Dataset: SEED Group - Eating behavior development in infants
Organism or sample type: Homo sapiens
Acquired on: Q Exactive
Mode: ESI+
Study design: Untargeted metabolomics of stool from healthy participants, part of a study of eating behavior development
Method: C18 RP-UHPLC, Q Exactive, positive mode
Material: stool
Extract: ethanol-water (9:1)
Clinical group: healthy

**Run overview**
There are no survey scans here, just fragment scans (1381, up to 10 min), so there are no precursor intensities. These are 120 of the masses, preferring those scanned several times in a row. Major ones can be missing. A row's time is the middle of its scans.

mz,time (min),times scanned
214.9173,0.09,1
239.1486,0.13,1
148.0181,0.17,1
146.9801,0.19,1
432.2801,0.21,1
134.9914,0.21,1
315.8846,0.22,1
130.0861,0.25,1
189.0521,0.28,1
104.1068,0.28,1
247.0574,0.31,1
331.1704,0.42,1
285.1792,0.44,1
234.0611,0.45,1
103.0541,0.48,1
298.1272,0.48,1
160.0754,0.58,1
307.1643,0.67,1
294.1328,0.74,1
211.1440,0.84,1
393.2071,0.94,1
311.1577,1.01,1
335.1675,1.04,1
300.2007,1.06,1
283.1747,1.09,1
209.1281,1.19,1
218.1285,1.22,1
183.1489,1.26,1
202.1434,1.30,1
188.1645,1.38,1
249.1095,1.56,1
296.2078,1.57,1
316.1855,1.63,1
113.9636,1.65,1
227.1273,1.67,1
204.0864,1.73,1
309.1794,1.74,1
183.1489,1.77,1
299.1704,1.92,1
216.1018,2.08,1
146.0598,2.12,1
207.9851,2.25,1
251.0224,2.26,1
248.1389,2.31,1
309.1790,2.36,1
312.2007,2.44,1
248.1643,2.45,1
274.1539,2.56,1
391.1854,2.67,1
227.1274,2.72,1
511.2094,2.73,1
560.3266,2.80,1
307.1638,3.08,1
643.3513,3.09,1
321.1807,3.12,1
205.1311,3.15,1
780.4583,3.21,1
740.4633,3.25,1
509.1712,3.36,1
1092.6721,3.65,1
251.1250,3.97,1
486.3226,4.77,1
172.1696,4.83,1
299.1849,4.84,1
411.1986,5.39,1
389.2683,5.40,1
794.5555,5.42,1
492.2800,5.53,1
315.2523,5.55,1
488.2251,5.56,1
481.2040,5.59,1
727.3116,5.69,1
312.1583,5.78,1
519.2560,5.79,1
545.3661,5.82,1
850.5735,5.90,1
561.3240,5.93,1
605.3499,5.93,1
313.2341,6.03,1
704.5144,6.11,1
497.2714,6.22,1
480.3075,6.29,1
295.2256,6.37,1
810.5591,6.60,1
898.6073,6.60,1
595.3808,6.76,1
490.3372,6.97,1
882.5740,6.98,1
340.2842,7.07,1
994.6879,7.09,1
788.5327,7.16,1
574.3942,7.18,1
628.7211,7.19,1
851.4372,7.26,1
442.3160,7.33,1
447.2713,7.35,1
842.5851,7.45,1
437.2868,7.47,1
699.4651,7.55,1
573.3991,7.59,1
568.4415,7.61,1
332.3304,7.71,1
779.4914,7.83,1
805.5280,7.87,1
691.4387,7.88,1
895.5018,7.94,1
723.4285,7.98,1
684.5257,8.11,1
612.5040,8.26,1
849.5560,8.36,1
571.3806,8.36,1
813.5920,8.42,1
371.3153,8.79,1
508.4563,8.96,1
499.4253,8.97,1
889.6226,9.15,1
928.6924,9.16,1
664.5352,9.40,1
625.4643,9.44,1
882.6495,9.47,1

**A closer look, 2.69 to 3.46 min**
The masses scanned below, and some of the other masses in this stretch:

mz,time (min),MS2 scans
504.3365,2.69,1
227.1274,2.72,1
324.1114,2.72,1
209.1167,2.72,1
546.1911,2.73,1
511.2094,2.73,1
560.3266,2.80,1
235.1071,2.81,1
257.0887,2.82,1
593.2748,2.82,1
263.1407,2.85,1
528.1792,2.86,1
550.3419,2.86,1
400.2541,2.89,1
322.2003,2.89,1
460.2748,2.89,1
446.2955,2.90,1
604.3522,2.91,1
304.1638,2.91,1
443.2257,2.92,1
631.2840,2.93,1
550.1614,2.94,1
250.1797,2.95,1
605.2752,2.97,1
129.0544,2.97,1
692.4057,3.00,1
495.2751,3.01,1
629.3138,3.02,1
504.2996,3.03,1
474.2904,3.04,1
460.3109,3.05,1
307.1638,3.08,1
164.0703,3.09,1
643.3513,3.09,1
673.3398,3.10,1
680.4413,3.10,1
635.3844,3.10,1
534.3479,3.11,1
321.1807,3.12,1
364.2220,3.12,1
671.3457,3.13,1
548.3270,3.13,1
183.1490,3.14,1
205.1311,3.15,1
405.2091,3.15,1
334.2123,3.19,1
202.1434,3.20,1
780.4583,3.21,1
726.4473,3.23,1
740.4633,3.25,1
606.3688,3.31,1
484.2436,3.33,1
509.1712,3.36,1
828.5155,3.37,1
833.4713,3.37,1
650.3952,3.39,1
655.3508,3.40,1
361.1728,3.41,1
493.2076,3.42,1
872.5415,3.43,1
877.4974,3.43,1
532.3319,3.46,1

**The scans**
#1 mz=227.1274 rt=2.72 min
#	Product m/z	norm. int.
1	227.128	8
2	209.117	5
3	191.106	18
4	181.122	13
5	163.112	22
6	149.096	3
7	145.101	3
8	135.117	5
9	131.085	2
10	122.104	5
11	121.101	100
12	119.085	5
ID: Ion formula C12H19O4+; adduct and structure open. Confidence 1.00.
Assigned peaks:
  m/z 119.085 C9H11+
  m/z 121.101 C9H13+
  m/z 135.117 C10H15+
  m/z 163.112 C11H15O+
  m/z 181.122 C11H17O2+
  m/z 191.106 C12H15O2+
  m/z 209.117 C12H17O3+
  m/z 227.128 precursor

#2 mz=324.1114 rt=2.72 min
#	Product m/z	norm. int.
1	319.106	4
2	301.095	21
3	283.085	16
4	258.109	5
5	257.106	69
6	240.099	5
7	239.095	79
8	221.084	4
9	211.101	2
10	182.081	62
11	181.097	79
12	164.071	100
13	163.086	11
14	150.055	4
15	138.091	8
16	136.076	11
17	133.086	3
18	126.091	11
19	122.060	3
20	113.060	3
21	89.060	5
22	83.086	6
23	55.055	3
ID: C15H19ClN3O3+; most likely C15H18ClN3O3 as [M+H]+. No structure assigned. This scan alone may not settle the call. Confidence 0.74.
Assigned peaks:
  m/z 83.086 C6H11+
  m/z 126.091 C7H12NO+
  m/z 136.076 C8H10NO+
  m/z 138.091 C8H12NO+
  m/z 150.055 C8H8NO2+
  m/z 163.086 C9H11N2O+
  m/z 164.071 C9H10NO2+
  m/z 181.097 C9H13N2O2+
  m/z 182.081 C9H12NO3+
  m/z 239.095 C12H16ClN2O+
  m/z 257.106 C12H18ClN2O2+
  m/z 283.085 C13H16ClN2O3+

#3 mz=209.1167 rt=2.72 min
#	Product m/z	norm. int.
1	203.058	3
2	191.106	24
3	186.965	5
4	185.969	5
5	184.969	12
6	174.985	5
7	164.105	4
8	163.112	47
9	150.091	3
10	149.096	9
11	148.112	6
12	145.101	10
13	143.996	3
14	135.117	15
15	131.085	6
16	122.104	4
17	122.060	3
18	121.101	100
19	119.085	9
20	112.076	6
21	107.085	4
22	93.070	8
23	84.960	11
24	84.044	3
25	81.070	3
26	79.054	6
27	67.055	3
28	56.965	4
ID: C12H17O3+; most likely C12H16O3 as [M+H]+. No structure assigned. Confidence 0.81.
Assigned peaks:
  m/z 79.054 C6H7+
  m/z 93.070 C7H9+
  m/z 107.085 C8H11+
  m/z 119.085 C9H11+
  m/z 121.101 C9H13+
  m/z 131.085 C10H11+
  m/z 135.117 C10H15+
  m/z 145.101 C11H13+
  m/z 149.096 C10H13O+
  m/z 163.112 C11H15O+
  m/z 191.106 C12H15O2+

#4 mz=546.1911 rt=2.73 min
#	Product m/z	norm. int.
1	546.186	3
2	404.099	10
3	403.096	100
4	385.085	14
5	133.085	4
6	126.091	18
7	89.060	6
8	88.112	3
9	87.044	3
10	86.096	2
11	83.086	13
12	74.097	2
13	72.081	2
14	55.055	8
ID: Ranked ion formulas (unconfirmed): C34H28NO6+, score 0.47. Small ions: 126.091 C7H12NO+, 89.060 C4H9O2+, 83.086 C6H11+, 55.055 C4H7+.

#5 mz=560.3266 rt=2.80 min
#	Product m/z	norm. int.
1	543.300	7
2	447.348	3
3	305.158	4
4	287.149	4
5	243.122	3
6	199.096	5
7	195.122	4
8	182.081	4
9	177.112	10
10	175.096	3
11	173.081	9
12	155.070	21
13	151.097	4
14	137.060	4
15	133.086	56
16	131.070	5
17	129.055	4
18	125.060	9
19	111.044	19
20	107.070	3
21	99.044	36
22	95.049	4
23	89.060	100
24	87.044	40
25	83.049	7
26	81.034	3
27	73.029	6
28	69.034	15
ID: C24H50NO13+; most likely C24H46O13 as [M+NH4]+. No structure assigned. Confidence 0.98.
Assigned peaks:
  m/z 69.034 C4H5O+
  m/z 73.029 C3H5O2+
  m/z 83.049 C5H7O+
  m/z 87.044 C4H7O2+
  m/z 89.060 C4H9O2+
  m/z 95.049 C6H7O+
  m/z 99.044 C5H7O2+
  m/z 111.044 C6H7O2+
  m/z 125.060 C7H9O2+
  m/z 129.055 C6H9O3+
  m/z 131.070 C6H11O3+
  m/z 155.070 C8H11O3+
  m/z 173.081 C8H13O4+
  m/z 177.112 C8H17O4+
  m/z 182.081 C9H12NO3+
  m/z 199.096 C10H15O4+
  m/z 305.158 C14H25O7+
  m/z 543.300 C24H47O13+

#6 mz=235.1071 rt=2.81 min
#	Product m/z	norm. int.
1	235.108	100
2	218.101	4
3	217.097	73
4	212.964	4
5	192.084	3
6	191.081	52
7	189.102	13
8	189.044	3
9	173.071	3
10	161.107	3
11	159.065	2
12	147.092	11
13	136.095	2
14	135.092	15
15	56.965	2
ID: Tentatively 4-(2-hydroxyethyl)-6,7-dimethyl-1H-quinoxaline-2,3-dione, Cc1cc2[nH]c(=O)c(=O)n(CCO)c2cc1C (C12H14N2O3, [M+H]+). Confidence 0.54.
Assigned peaks:
  m/z 135.092 C8H11N2+
  m/z 147.092 C9H11N2+
  m/z 161.107 C10H13N2+
  m/z 173.071 C10H9N2O+
  m/z 189.102 C11H13N2O+
  m/z 191.081 C10H11N2O2+
  m/z 217.097 C12H13N2O2+
  m/z 235.108 precursor
Chance of each structure for C12H14N2O3 [M+H]+:
  0.54 4-(2-hydroxyethyl)-6,7-dimethyl-1H-quinoxaline-2,3-dione, Cc1cc2[nH]c(=O)c(=O)n(CCO)c2cc1C
  0.46 not listed

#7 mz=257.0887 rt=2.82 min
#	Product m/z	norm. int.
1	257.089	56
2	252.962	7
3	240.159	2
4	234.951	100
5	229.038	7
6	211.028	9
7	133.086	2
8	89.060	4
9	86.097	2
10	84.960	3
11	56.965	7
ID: Comes out with scan 6, and the two masses fit one molecule, C12H14N2O3, as [M+H]+ there and [M+Na]+ here. That would make the ion C12H14N2NaO3+.

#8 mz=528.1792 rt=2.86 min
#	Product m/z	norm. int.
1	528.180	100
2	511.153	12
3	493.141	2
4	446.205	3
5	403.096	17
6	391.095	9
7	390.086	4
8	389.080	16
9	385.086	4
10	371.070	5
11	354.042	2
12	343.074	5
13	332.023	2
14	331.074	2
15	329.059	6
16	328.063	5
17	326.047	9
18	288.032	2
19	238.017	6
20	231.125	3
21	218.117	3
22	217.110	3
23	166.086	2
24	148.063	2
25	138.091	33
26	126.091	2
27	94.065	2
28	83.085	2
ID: Ranked ion formulas (unconfirmed): C26H30N3O7S+, score 0.71. If right, neutral C26H29N3O7S, [M+H]+. Under C26H30N3O7S+: peaks explained: 511.153 C26H27N2O7S+, 493.141 C26H25N2O6S+, 446.205 C26H28N3O4+, 403.096 C19H19N2O6S+, 391.095 C18H19N2O6S+, 389.080 C18H17N2O6S+, 385.086 C19H17N2O5S+, 371.070 C18H15N2O5S+, 354.042 C18H12NO5S+, 343.074 C17H15N2O4S+, 332.023 C15H10NO6S+, 329.059 C16H13N2O4S+, 328.063 C17H14NO4S+, 326.047 C17H12NO4S+, 288.032 C14H10NO4S+, 238.017 C10H8NO4S+, 218.117 C13H16NO2+, 166.086 C9H12NO2+, 138.091 C8H12NO+, 126.091 C7H12NO+, 94.065 C6H8N+, 83.085 C6H11+. Precursor loses NH3 to 511.153.

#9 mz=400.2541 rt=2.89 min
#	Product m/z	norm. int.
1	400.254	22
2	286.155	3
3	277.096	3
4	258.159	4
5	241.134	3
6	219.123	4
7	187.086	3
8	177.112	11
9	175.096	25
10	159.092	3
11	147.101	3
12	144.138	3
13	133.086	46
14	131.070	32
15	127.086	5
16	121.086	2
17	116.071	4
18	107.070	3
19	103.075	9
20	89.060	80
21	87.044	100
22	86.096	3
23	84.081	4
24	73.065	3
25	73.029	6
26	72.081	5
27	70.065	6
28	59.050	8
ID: C17H38NO9+; most likely C17H34O9 as [M+NH4]+. No structure assigned. Confidence 0.98.
Assigned peaks:
  m/z 59.050 C3H7O+
  m/z 73.029 C3H5O2+
  m/z 87.044 C4H7O2+
  m/z 89.060 C4H9O2+
  m/z 103.075 C5H11O2+
  m/z 131.070 C6H11O3+
  m/z 175.096 C8H15O4+
  m/z 177.112 C8H17O4+
  m/z 219.123 C10H19O5+
  m/z 400.254 precursor

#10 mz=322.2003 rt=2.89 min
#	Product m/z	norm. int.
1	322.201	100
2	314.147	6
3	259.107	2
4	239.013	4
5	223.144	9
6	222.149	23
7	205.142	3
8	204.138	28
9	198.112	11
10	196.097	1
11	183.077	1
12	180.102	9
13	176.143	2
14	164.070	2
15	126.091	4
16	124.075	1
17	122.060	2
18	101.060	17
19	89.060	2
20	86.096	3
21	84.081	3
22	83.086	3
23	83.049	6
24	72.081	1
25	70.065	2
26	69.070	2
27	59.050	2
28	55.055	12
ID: C18H28NO4+; most likely C18H27NO4 as [M+H]+. No structure assigned. Confidence 0.80.
Assigned peaks:
  m/z 55.055 C4H7+
  m/z 59.050 C3H7O+
  m/z 69.070 C5H9+
  m/z 70.065 C4H8N+
  m/z 72.081 C4H10N+
  m/z 83.049 C5H7O+
  m/z 83.086 C6H11+
  m/z 84.081 C5H10N+
  m/z 86.096 C5H12N+
  m/z 101.060 C5H9O2+
  m/z 122.060 C7H8NO+
  m/z 124.075 C7H10NO+
  m/z 126.091 C7H12NO+
  m/z 164.070 C9H10NO2+
  m/z 176.143 C12H18N+
  m/z 180.102 C10H14NO2+
  m/z 196.097 C10H14NO3+
  m/z 198.112 C10H16NO3+
  m/z 204.138 C13H18NO+
  m/z 222.149 C13H20NO2+
  m/z 322.201 precursor

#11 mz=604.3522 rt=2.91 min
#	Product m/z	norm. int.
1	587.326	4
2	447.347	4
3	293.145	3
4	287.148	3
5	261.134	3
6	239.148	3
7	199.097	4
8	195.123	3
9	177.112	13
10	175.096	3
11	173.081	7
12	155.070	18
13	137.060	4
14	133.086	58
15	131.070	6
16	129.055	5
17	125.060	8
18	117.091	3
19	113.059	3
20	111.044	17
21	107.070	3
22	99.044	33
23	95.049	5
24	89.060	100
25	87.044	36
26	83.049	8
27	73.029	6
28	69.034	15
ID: C26H54NO14+; most likely C26H50O14 as [M+NH4]+. No structure assigned. Confidence 0.96.
Assigned peaks:
  m/z 69.034 C4H5O+
  m/z 73.029 C3H5O2+
  m/z 83.049 C5H7O+
  m/z 87.044 C4H7O2+
  m/z 89.060 C4H9O2+
  m/z 95.049 C6H7O+
  m/z 99.044 C5H7O2+
  m/z 111.044 C6H7O2+
  m/z 125.060 C7H9O2+
  m/z 129.055 C6H9O3+
  m/z 131.070 C6H11O3+
  m/z 137.060 C8H9O2+
  m/z 155.070 C8H11O3+
  m/z 173.081 C8H13O4+
  m/z 177.112 C8H17O4+
  m/z 587.326 C26H51O14+

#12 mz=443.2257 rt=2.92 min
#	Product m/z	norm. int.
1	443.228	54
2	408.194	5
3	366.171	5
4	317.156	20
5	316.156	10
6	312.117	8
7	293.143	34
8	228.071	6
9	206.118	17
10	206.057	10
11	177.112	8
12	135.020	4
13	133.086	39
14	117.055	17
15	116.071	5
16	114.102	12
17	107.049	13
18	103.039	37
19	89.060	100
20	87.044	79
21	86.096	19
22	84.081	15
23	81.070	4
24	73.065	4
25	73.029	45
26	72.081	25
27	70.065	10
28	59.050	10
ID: Small ions: 117.055 C5H9O3+, 114.102 C5H12N3+, 107.049 C7H7O+, 103.039 C4H7O3+, 89.060 C4H9O2+, 87.044 C4H7O2+, 86.096 C5H12N+, 84.081 C5H10N+, 73.029 C3H5O2+, 72.081 C4H10N+, 70.065 C4H8N+, 59.050 C3H7O+. Often a marker: 89.060 (polyethylene glycol unit), 86.096 (leucine or isoleucine immonium); isomers are possible.

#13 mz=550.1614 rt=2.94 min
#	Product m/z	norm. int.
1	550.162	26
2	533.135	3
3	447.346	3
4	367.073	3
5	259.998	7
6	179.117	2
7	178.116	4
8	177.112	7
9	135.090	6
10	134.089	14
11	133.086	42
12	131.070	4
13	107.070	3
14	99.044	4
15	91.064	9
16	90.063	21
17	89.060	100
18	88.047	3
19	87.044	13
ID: Small ions: 89.060 C4H9O2+, 87.044 C4H7O2+. Often a marker: 89.060 (polyethylene glycol unit); isomers are possible.

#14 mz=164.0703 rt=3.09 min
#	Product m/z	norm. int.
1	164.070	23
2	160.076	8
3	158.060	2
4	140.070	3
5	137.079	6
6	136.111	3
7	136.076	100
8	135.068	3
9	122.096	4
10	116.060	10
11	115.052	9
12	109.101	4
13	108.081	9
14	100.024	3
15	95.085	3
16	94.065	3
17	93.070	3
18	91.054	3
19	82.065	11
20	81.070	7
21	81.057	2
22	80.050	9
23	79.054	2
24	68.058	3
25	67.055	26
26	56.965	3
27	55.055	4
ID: C9H10NO2+; most likely C9H9NO2 as [M+H]+. No structure assigned. Confidence 0.81.
Assigned peaks:
  m/z 55.055 C4H7+
  m/z 67.055 C5H7+
  m/z 80.050 C5H6N+
  m/z 81.070 C6H9+
  m/z 82.065 C5H8N+
  m/z 108.081 C7H10N+
  m/z 136.076 C8H10NO+
  m/z 164.070 precursor

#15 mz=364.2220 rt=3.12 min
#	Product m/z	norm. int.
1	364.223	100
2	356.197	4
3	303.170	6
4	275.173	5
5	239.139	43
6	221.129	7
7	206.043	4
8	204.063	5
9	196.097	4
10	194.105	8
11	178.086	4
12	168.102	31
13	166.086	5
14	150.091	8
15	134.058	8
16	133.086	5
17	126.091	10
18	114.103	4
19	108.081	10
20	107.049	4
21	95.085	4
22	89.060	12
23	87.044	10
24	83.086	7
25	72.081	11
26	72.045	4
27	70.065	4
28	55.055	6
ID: C19H30N3O4+; most likely C19H29N3O4 as [M+H]+. No structure assigned. This scan alone may not settle the call. Confidence 0.81.
Assigned peaks:
  m/z 55.055 C4H7+
  m/z 70.065 C4H8N+
  m/z 72.045 C3H6NO+
  m/z 72.081 C4H10N+
  m/z 83.086 C6H11+
  m/z 87.044 C4H7O2+
  m/z 95.085 C7H11+
  m/z 107.049 C7H7O+
  m/z 108.081 C7H10N+
  m/z 114.103 C5H12N3+
  m/z 126.091 C7H12NO+
  m/z 150.091 C9H12NO+
  m/z 166.086 C9H12NO2+
  m/z 168.102 C9H14NO2+
  m/z 178.086 C10H12NO2+
  m/z 194.105 C10H14N2O2+•
  m/z 196.097 C10H14NO3+
  m/z 221.129 C12H17N2O2+
  m/z 239.139 C12H19N2O3+
  m/z 303.170 C17H23N2O3+
  m/z 364.223 precursor

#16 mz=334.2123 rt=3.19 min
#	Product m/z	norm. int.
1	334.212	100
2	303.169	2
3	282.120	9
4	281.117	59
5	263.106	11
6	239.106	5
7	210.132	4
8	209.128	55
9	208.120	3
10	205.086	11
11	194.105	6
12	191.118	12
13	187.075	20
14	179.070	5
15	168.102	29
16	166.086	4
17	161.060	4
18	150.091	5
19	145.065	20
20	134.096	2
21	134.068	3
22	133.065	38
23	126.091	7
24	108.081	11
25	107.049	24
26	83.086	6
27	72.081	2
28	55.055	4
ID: Small ions: 150.091 C9H12NO+, 126.091 C7H12NO+, 108.081 C7H10N+, 107.049 C7H7O+, 83.086 C6H11+, 55.055 C4H7+.

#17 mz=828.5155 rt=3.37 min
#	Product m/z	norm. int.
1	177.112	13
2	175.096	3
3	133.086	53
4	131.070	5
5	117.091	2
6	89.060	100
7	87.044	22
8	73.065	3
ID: [M+NH4]+ of C36H74O19, probably OCCOCCOCCOCCOCCOCCOCCOCCOCCOCCOCCOCCOCCOCCOCCOCCOCCOCCO. Confidence 0.70. Class: Organooxygen compounds.
Assigned peaks:
  m/z 87.044 C4H7O2+
  m/z 89.060 C4H9O2+ (*CCOCCO)
  m/z 131.070 C6H11O3+
  m/z 177.112 C8H17O4+ (*CCOCCOCCOCCO)
Chance of each structure for C36H74O19 [M+NH4]+:
  0.70 OCCOCCOCCOCCOCCOCCOCCOCCOCCOCCOCCOCCOCCOCCOCCOCCOCCOCCO
  0.30 not listed

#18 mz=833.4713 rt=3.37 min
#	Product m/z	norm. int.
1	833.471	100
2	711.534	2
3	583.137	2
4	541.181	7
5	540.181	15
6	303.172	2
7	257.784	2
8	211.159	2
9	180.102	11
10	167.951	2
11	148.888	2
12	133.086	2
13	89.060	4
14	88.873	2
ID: Comes out with scan 17, and the two masses fit one molecule, C36H74O19, as [M+NH4]+ there and [M+Na]+ here. The ion is then C36H74NaO19+.

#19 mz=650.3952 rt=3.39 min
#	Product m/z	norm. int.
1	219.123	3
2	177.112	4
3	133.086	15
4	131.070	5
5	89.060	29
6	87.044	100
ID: [M+NH4]+ of C28H56O15, probably CC(=O)OCCOCCOCCOCCOCCOCCOCCOCCOCCOCCOCCOCCOCCO. Confidence 0.75. Class: Carboxylic acids and derivatives.
Assigned peaks:
  m/z 87.044 C4H7O2+
  m/z 89.060 C4H9O2+
  m/z 131.070 C6H11O3+
  m/z 177.112 C8H17O4+
Chance of each structure for C28H56O15 [M+NH4]+:
  0.75 CC(=O)OCCOCCOCCOCCOCCOCCOCCOCCOCCOCCOCCOCCOCCO
  0.25 not listed

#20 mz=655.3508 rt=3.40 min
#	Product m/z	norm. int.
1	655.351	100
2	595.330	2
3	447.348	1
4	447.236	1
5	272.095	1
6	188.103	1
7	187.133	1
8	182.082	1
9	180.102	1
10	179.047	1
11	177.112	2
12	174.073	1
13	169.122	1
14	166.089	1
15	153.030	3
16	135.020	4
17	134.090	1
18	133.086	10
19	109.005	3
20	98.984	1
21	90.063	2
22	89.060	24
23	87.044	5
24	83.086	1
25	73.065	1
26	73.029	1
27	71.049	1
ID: Appears at about the same time as scan 19, and the two masses fit one molecule, C28H56O15, as [M+NH4]+ there and [M+Na]+ here. That would make the ion C28H56NaO15+.
Assigned peaks:
  m/z 87.044 C4H7O2+
  m/z 89.060 C4H9O2+
  m/z 177.112 C8H17O4+
  m/z 595.330 C26H52NaO13+
  m/z 655.351 precursor

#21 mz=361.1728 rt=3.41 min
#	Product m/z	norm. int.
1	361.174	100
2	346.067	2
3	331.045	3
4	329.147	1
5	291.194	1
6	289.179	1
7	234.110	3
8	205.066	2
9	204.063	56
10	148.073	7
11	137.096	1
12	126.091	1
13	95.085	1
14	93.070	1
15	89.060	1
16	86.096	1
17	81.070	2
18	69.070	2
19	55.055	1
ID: Tentative composition C17H26N2NaO5+. Another ion of the same compound would help confirm this. Confidence 0.74.
Assigned peaks:
  m/z 148.073 C7H11NNaO+
  m/z 204.063 C9H11NNaO3+
  m/z 234.110 C11H17NNaO3+
  m/z 361.174 precursor

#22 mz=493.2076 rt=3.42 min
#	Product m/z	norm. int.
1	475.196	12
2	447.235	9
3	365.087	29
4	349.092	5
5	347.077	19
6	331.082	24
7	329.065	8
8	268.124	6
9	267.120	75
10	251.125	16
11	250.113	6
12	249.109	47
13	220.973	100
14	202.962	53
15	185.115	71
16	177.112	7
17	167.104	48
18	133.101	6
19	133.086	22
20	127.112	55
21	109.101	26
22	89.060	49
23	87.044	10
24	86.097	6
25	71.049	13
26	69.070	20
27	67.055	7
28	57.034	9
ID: C20H38NaO10S+; most likely C20H38O10S as [M+Na]+. No structure assigned. Confidence 0.71.
Assigned peaks:
  m/z 57.034 C3H5O+
  m/z 67.055 C5H7+
  m/z 69.070 C5H9+
  m/z 71.049 C4H7O+
  m/z 87.044 C4H7O2+
  m/z 89.060 C4H9O2+
  m/z 109.101 C8H13+
  m/z 127.112 C8H15O+
  m/z 167.104 C8H16NaO2+
  m/z 177.112 C8H17O4+
  m/z 185.115 C8H18NaO3+
  m/z 202.962 C4H4NaO6S+
  m/z 220.973 C4H6NaO7S+
  m/z 251.125 C12H20NaO4+
  m/z 331.082 C12H20NaO7S+
  m/z 347.077 C12H20NaO8S+
  m/z 349.092 C12H22NaO8S+
  m/z 365.087 C12H22NaO9S+
  m/z 475.196 C20H36NaO9S+

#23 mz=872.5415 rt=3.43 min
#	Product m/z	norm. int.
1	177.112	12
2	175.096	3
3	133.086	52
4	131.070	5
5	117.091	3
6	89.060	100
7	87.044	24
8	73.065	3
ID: [M+NH4]+ of C38H78O20, probably OCCOCCOCCOCCOCCOCCOCCOCCOCCOCCOCCOCCOCCOCCOCCOCCOCCOCCOCCO. Confidence 0.73. Class: Organooxygen compounds.
Assigned peaks:
  m/z 87.044 C4H7O2+
  m/z 89.060 C4H9O2+ (*CCOCCO)
  m/z 131.070 C6H11O3+
  m/z 177.112 C8H17O4+ (*CCOCCOCCOCCO)
Chance of each structure for C38H78O20 [M+NH4]+:
  0.73 OCCOCCOCCOCCOCCOCCOCCOCCOCCOCCOCCOCCOCCOCCOCCOCCOCCOCCOCCO
  0.27 not listed

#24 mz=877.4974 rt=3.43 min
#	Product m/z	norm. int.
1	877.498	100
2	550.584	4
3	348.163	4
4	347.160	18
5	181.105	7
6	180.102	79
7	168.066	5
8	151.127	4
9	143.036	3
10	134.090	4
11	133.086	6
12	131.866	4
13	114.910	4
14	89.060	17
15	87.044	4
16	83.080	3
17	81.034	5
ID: Comes out with scan 23, and together they fit one molecule, C38H78O20, as [M+NH4]+ there and [M+Na]+ here. The ion is then C38H78NaO20+.

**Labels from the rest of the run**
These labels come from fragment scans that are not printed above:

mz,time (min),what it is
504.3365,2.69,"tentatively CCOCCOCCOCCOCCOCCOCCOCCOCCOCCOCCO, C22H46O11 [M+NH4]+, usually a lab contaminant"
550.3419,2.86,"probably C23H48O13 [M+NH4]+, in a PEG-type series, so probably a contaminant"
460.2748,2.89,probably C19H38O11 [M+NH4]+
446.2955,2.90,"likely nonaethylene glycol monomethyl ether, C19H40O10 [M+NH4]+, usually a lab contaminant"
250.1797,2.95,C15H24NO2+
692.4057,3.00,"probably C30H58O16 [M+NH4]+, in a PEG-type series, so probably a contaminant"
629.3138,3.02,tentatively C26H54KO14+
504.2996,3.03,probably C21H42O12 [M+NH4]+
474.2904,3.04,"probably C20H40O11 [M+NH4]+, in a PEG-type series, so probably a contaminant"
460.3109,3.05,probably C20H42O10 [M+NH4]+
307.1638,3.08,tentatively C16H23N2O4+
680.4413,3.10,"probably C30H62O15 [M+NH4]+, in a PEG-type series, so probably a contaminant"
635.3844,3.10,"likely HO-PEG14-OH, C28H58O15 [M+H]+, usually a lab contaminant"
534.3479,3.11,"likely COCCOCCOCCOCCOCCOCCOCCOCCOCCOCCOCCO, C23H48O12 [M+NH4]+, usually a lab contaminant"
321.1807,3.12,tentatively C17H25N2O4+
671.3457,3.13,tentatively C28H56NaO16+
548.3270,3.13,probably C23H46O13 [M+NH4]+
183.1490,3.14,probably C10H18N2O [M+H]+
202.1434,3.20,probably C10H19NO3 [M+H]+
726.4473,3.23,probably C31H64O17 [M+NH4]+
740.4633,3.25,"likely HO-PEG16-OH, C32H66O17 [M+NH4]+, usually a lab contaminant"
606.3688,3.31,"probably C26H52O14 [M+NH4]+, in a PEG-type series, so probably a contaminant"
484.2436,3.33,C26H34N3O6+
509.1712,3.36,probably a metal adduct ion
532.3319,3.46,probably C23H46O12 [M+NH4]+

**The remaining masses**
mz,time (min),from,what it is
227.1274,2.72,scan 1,C12H19O4+
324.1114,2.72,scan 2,probably C15H18ClN3O3 [M+H]+
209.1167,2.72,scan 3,probably C12H16O3 [M+H]+
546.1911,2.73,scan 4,not assigned
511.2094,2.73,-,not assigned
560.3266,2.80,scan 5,"probably C24H46O13 [M+NH4]+, in a PEG-type series, so probably a contaminant"
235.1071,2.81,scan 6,"tentatively 4-(2-hydroxyethyl)-6,7-dimethyl-1H-quinoxaline-2,3-dione, C12H14N2O3 [M+H]+"
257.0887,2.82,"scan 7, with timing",probably [M+Na]+ of the molecule that gives 235.1071 (C12H14N2O3)
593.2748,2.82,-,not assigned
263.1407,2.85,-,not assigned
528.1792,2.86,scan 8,not assigned
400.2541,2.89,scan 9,probably C17H34O9 [M+NH4]+
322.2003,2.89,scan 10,probably C18H27NO4 [M+H]+
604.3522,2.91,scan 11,"probably C26H50O14 [M+NH4]+, in a PEG-type series, so probably a contaminant"
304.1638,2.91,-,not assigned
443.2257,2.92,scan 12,not assigned
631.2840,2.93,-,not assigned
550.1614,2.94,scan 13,not assigned
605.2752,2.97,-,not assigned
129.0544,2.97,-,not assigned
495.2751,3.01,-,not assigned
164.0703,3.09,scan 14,probably C9H9NO2 [M+H]+
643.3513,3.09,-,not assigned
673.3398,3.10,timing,"probably [M+K]+ of the molecule that gives 635.3844 (likely HO-PEG14-OH), usually a lab contaminant"
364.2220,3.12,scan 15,probably C19H29N3O4 [M+H]+
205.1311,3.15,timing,probably [M+Na]+ of the molecule that gives 183.1490 (C10H18N2O)
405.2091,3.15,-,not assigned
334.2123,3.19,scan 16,not assigned
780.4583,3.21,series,"likely an ethoxylated polymer, one of a series with steps of C2H4O"
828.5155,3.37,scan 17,"likely OCCOCCOCCOCCOCCOCCOCCOCCOCCOCCOCCOCCOCCOCCOCCOCCOCCOCCO, C36H74O19 [M+NH4]+, usually a lab contaminant"
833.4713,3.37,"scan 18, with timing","probably [M+Na]+ of the molecule that gives 828.5155 (C36H74O19), usually a lab contaminant"
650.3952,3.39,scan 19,"likely CC(=O)OCCOCCOCCOCCOCCOCCOCCOCCOCCOCCOCCOCCOCCO, C28H56O15 [M+NH4]+, usually a lab contaminant"
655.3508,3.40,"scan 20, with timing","probably [M+Na]+ of the molecule that gives 650.3952 (C28H56O15), usually a lab contaminant"
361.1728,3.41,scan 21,tentatively C17H26N2NaO5+
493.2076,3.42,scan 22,probably C20H38O10S [M+Na]+
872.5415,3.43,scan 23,"likely OCCOCCOCCOCCOCCOCCOCCOCCOCCOCCOCCOCCOCCOCCOCCOCCOCCOCCOCCO, C38H78O20 [M+NH4]+, usually a lab contaminant"
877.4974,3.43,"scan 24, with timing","probably [M+Na]+ of the molecule that gives 872.5415 (C38H78O20), usually a lab contaminant"

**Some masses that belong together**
- At 2.81 min, 2 masses probably come from one molecule, tentatively 4-(2-hydroxyethyl)-6,7-dimethyl-1H-quinoxaline-2,3-dione (C12H14N2O3): 235.1071 [M+H]+ and 257.0887 [M+Na]+.
- At 3.10 min, 2 masses probably come from one molecule, likely HO-PEG14-OH (C28H58O15), usually a lab contaminant: 635.3844 [M+H]+ and 673.3398 [M+K]+.
- At 3.14 min, 2 masses probably come from one molecule, C10H18N2O: 183.1490 [M+H]+ and 205.1311 [M+Na]+.
- At 3.37 min, 2 masses probably come from one molecule, likely OCCOCCOCCOCCOCCOCCOCCOCCOCCOCCOCCOCCOCCOCCOCCOCCOCCOCCO (C36H74O19), usually a lab contaminant: 828.5155 [M+NH4]+ and 833.4713 [M+Na]+.
- At 3.39 min, 2 masses probably come from one molecule, likely CC(=O)OCCOCCOCCOCCOCCOCCOCCOCCOCCOCCOCCOCCOCCO (C28H56O15), usually a lab contaminant: 650.3952 [M+NH4]+ and 655.3508 [M+Na]+.
- At 3.43 min, 2 masses probably come from one molecule, likely OCCOCCOCCOCCOCCOCCOCCOCCOCCOCCOCCOCCOCCOCCOCCOCCOCCOCCOCCO (C38H78O20), usually a lab contaminant: 872.5415 [M+NH4]+ and 877.4974 [M+Na]+.